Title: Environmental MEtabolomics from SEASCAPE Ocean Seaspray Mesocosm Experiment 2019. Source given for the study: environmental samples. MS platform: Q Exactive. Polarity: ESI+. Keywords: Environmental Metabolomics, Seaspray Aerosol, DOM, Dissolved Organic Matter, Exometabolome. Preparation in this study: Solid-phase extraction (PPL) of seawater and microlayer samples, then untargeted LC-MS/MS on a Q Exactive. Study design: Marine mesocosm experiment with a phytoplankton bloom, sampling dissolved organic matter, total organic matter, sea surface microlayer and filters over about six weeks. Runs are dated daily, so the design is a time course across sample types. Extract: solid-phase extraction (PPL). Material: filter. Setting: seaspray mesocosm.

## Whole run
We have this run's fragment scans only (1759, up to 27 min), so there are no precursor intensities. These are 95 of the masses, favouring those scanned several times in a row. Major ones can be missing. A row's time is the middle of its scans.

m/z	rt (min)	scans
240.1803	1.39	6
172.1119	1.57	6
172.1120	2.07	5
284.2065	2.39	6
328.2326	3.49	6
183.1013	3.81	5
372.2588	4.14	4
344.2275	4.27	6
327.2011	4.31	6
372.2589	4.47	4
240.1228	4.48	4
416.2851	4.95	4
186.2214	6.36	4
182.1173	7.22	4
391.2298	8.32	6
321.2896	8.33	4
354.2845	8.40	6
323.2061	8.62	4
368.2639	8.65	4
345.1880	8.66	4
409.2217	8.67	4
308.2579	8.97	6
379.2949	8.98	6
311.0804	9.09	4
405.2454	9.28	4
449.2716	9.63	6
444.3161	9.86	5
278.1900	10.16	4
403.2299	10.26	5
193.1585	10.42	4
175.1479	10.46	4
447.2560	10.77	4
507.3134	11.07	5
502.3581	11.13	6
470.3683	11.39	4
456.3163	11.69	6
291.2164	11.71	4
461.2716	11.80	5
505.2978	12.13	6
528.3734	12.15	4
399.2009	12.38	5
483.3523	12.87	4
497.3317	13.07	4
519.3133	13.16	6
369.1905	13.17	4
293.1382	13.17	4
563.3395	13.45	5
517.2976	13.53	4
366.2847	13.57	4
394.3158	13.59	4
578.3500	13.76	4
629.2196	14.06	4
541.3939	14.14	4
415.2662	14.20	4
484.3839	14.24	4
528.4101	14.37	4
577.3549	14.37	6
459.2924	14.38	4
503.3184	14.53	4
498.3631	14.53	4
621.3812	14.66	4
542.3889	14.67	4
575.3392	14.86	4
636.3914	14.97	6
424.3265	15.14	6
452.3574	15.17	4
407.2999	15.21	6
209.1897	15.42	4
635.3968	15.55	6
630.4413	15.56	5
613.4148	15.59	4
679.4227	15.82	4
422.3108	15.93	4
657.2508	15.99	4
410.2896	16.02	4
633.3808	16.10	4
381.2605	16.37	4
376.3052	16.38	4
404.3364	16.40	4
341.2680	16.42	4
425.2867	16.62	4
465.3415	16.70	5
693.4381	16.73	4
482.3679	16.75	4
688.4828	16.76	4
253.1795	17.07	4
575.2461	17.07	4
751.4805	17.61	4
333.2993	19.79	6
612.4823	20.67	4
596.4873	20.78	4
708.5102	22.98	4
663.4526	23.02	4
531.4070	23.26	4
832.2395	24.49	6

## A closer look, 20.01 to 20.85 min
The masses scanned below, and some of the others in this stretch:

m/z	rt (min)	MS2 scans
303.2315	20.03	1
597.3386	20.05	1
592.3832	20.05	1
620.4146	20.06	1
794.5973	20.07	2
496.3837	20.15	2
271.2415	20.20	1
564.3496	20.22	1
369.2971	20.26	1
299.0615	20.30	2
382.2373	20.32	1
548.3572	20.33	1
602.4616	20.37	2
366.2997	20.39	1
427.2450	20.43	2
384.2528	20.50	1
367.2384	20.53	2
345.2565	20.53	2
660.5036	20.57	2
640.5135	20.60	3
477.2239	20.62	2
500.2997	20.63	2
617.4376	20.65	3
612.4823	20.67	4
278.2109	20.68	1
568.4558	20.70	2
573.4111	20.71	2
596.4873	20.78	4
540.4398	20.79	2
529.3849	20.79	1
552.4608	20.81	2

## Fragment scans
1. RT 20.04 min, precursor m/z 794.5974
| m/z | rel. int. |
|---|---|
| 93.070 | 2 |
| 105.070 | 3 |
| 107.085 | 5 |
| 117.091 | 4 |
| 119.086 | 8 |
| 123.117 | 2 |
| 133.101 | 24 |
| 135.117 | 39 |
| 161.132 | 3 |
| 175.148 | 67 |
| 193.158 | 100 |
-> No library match. Formula: undetermined. Low-mass fragments fit 135.117 C10H15+, 133.101 C10H13+, 119.086 C9H11+, 107.085 C8H11+.

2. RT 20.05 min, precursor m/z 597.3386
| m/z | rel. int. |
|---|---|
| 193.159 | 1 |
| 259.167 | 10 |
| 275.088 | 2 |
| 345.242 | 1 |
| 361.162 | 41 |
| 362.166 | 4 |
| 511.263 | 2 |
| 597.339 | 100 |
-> Likely formula C33H50O8 ([M+Na]+, ion C33H50NaO8+).
Assigned peaks: m/z 597.339 C33H50NaO8+ (precursor) | m/z 361.162 C18H26NaO6+ | m/z 275.088 C13H16NaO5+ | m/z 259.167 C15H24NaO2+

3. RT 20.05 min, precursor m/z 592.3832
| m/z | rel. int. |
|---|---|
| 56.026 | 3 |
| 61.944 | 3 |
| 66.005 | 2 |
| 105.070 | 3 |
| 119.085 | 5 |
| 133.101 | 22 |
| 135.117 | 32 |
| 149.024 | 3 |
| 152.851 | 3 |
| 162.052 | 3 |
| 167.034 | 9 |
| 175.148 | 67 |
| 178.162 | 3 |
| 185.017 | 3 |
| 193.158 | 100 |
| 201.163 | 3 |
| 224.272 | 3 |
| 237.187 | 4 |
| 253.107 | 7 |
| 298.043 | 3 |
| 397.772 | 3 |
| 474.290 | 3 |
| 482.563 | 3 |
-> Elutes with scan 2, and together they fit one molecule, C33H50O8, as [M+Na]+ there and [M+NH4]+ here. So this ion is probably C33H54NO8+.
Assigned peaks: m/z 253.107 C13H17O5+ | m/z 193.158 C13H21O+ | m/z 175.148 C13H19+ | m/z 167.034 C8H7O4+ | m/z 135.117 C10H15+ | m/z 133.101 C10H13+ | m/z 119.085 C9H11+

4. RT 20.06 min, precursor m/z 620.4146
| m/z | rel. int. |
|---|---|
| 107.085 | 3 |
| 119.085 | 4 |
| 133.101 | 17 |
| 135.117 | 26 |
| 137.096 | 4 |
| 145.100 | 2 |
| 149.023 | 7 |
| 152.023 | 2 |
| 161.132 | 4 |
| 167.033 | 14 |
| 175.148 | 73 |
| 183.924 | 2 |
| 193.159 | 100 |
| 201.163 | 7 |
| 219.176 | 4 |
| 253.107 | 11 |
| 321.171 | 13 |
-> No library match. Formula: undetermined. Low-mass fragments fit 135.117 C10H15+, 133.101 C10H13+.

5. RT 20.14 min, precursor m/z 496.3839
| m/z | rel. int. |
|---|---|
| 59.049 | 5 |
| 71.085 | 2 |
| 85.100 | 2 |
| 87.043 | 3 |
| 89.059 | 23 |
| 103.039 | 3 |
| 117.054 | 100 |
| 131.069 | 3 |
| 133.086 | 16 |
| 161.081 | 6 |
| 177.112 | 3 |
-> Likely CCCCCCCCCCCCOCCOCCOCCOCCOCCOCC(=O)OC or a close isomer (C25H50O8, [M+NH4]+).
Assigned peaks: m/z 161.081 C7H13O4+ | m/z 133.086 C6H13O3+ | m/z 117.054 C5H9O3+ | m/z 89.059 C4H9O2+ | m/z 59.049 C3H7O+

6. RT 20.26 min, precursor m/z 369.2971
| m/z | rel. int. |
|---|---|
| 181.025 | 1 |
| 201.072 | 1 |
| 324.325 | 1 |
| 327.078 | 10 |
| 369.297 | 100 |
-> The ion is C20H42NaO4+. This ion alone may not settle the call.

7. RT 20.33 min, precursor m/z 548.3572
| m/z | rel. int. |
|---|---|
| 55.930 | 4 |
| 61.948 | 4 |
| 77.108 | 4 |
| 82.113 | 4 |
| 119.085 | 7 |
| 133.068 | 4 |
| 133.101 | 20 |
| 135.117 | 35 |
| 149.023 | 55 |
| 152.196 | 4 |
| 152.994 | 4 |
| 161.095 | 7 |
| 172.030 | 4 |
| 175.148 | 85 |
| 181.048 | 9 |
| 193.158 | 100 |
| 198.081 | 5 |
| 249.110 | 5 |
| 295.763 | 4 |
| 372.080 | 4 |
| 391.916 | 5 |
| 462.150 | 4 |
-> Best ion formula, uncertain: C31H50NO7+.
Assigned peaks: m/z 193.158 C13H21O+ | m/z 175.148 C13H19+ | m/z 149.023 C8H5O3+ | m/z 135.117 C10H15+ | m/z 133.101 C10H13+ | m/z 119.085 C9H11+

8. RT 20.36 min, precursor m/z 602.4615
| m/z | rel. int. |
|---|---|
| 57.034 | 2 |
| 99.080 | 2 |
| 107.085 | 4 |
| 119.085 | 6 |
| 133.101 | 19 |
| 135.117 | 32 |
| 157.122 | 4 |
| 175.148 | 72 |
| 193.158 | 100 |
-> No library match. Formula candidates: C33H64NO8+ 0.90. Assuming C33H64NO8+: fragments: 193.158 C13H21O+, 175.148 C13H19+, 135.117 C10H15+, 133.101 C10H13+, 119.085 C9H11+.

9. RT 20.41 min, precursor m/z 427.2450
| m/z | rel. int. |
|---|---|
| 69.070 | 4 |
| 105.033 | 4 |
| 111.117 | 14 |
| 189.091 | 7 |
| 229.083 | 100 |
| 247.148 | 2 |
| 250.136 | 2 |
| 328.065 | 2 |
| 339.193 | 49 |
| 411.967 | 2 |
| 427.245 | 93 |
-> The ion is C24H36NaO5+. This scan alone may not settle the call.
Assigned peaks: m/z 427.245 C24H36NaO5+ (precursor) | m/z 339.193 C20H28NaO3+ (loss of C4H8O2) | m/z 229.083 C12H14NaO3+ | m/z 189.091 C12H13O2+ | m/z 111.117 C8H15+ | m/z 105.033 C7H5O+

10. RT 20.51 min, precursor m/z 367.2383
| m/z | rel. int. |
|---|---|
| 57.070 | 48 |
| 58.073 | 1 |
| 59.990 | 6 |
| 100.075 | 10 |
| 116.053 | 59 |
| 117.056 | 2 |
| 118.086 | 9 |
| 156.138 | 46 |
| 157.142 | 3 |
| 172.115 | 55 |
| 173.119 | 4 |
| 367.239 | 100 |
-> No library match. Formula: undetermined. Low-mass fragments fit 156.138 C9H18NO+, 118.086 C5H12NO2+, 100.075 C5H10NO+, 57.070 C4H9+.

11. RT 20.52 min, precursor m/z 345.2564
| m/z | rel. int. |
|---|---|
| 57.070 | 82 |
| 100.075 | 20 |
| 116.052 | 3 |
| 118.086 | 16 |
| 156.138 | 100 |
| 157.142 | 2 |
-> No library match. Formula candidates: C18H37N2O2S+ 0.23. Low-mass fragments fit 156.138 C9H18NO+, 118.086 C5H12NO2+, 100.075 C5H10NO+, 57.070 C4H9+.

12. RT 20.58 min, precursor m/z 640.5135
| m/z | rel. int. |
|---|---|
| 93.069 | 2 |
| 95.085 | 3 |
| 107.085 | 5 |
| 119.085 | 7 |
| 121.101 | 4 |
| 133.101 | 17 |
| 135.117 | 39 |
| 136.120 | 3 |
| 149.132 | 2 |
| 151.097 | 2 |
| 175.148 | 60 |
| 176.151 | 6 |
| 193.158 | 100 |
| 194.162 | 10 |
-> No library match. Formula candidates: C37H70NO7+ 0.80. Assuming C37H70NO7+: peaks explained: 193.158 C13H21O+, 175.148 C13H19+, 135.117 C10H15+, 133.101 C10H13+, 119.085 C9H11+, 107.085 C8H11+.

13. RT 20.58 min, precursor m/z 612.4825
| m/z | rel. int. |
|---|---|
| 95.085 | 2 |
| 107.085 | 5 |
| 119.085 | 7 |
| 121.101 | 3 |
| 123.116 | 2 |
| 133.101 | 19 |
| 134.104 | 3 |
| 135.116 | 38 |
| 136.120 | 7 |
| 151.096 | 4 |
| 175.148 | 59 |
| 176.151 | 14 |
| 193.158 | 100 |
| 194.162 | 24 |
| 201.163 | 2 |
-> Best ion formula, uncertain: C35H66NO7+.
Assigned peaks: m/z 193.158 C13H21O+ | m/z 175.148 C13H19+ | m/z 135.116 C10H15+ | m/z 133.101 C10H13+ | m/z 119.085 C9H11+ | m/z 107.085 C8H11+

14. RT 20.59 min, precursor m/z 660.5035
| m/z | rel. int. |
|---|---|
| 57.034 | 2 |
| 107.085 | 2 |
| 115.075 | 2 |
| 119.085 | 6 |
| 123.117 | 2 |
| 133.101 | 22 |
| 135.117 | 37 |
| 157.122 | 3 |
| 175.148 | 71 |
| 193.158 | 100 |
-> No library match. Formula candidates: C36H70NO9+ 0.85. Assuming C36H70NO9+: peaks explained: 193.158 C13H21O+, 175.148 C13H19+, 135.117 C10H15+, 133.101 C10H13+, 119.085 C9H11+.

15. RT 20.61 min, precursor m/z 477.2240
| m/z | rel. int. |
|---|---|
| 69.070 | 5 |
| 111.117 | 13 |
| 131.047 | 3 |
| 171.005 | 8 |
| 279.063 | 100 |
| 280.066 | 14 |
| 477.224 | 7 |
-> [M+Na]+ of C27H34O6; a weak lead is CC(C)C(=O)OCC(C)(C)C(OC(=O)c1ccccc1C(=O)OCc1ccccc1)C(C)C or something close to it. Likely class: Benzene and substituted derivatives.
Assigned peaks: m/z 477.224 C27H34NaO6+ (precursor) | m/z 279.063 C15H12NaO4+ | m/z 111.117 C8H15+ | m/z 69.070 C5H9+

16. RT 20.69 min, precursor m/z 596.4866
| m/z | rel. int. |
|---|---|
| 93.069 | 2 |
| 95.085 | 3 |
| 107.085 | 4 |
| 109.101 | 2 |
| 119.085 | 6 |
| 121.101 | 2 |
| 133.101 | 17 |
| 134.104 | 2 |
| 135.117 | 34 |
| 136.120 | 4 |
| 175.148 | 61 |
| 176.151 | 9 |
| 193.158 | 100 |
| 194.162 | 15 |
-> Likely formula C35H62O6 ([M+NH4]+, ion C35H66NO6+).
Assigned peaks: m/z 193.158 C13H21O+ | m/z 175.148 C13H19+ | m/z 135.117 C10H15+ | m/z 133.101 C10H13+ | m/z 119.085 C9H11+ | m/z 107.085 C8H11+

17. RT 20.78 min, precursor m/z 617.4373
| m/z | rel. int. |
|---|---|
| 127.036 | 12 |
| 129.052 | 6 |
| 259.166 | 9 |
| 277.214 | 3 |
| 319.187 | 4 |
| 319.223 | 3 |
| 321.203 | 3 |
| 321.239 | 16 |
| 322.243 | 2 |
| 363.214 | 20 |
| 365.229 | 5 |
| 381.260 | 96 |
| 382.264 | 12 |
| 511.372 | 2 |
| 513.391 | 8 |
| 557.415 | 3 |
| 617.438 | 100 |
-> Best ion formula, uncertain: C35H62NaO7+.
Assigned peaks: m/z 617.438 C35H62NaO7+ (precursor) | m/z 513.391 C31H54NaO4+ | m/z 381.260 C20H38NaO5+ | m/z 365.229 C19H34NaO5+ | m/z 363.214 C19H32NaO5+ | m/z 321.239 C18H34NaO3+ | m/z 259.166 C15H24NaO2+ | m/z 129.052 C4H10NaO3+ | m/z 127.036 C4H8NaO3+

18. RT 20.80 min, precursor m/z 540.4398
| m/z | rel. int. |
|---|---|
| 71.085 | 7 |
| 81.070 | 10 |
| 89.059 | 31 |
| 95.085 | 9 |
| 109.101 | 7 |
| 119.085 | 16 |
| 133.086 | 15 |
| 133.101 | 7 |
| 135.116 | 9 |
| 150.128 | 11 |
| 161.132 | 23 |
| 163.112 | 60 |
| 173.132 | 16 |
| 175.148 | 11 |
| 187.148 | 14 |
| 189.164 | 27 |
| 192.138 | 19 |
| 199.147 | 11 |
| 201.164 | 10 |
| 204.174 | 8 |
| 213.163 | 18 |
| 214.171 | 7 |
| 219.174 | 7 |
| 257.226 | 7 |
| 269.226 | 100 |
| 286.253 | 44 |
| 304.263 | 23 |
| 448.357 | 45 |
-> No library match. Formula: undetermined. Low-mass fragments fit 173.132 C13H17+, 163.112 C11H15O+, 161.132 C12H17+, 150.128 C10H16N+, 135.116 C10H15+, 133.101 C10H13+, 133.086 C6H13O3+, 119.085 C9H11+, 109.101 C8H13+, 95.085 C7H11+, 89.059 C4H9O2+, 81.070 C6H9+, 71.085 C5H11+. Possible markers: 133.086 (polyethylene glycol unit), 89.059 (polyethylene glycol unit).

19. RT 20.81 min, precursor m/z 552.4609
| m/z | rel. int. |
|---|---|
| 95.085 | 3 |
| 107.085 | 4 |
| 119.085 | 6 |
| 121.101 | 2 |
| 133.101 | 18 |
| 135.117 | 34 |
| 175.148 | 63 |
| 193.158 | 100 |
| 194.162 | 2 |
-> Likely formula C33H58O5 ([M+NH4]+, ion C33H62NO5+).
Assigned peaks: m/z 193.158 C13H21O+ | m/z 175.148 C13H19+ | m/z 135.117 C10H15+ | m/z 133.101 C10H13+ | m/z 119.085 C9H11+

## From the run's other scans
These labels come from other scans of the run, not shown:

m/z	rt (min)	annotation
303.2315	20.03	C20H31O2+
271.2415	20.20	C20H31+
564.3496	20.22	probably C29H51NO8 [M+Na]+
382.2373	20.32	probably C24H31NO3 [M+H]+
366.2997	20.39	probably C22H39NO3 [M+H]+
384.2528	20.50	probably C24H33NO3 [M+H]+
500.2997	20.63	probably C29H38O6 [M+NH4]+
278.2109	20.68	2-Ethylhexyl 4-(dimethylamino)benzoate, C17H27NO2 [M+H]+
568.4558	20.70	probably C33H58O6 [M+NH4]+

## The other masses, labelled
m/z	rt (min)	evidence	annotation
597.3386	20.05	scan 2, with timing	probably [M+Na]+ of the molecule that gives 592.3832 (C33H50O8)
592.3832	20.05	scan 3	probably C33H50O8 [M+NH4]+
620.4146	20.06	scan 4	unknown
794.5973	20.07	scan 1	unknown
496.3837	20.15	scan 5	likely CCCCCCCCCCCCOCCOCCOCCOCCOCCOCC(=O)OC or an isomer, C25H50O8 [M+NH4]+, usually a lab contaminant
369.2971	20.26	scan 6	probably C20H42NaO4+
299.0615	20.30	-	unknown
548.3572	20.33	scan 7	tentatively C31H50NO7+
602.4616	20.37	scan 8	unknown
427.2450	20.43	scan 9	probably C24H36NaO5+
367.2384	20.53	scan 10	unknown
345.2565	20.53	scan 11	unknown
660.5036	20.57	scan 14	unknown
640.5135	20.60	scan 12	unknown
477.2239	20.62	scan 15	tentatively CC(C)C(=O)OCC(C)(C)C(OC(=O)c1ccccc1C(=O)OCc1ccccc1)C(C)C or an isomer, C27H34O6 [M+Na]+, usually a lab contaminant
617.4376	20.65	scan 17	tentatively C35H62NaO7+
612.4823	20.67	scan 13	tentatively C35H66NO7+
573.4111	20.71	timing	probably [M+Na]+ of the molecule that gives 568.4558 (C33H58O6)
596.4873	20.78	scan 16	probably C35H62O6 [M+NH4]+
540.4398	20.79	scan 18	unknown
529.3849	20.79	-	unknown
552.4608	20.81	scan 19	probably C33H58O5 [M+NH4]+

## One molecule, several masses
- At 20.05 min, 2 masses probably come from one molecule, C33H50O8: 592.3832 [M+NH4]+ and 597.3386 [M+Na]+.
- At 20.70 min, 2 masses probably come from one molecule, C33H58O6: 568.4558 [M+NH4]+ and 573.4111 [M+Na]+.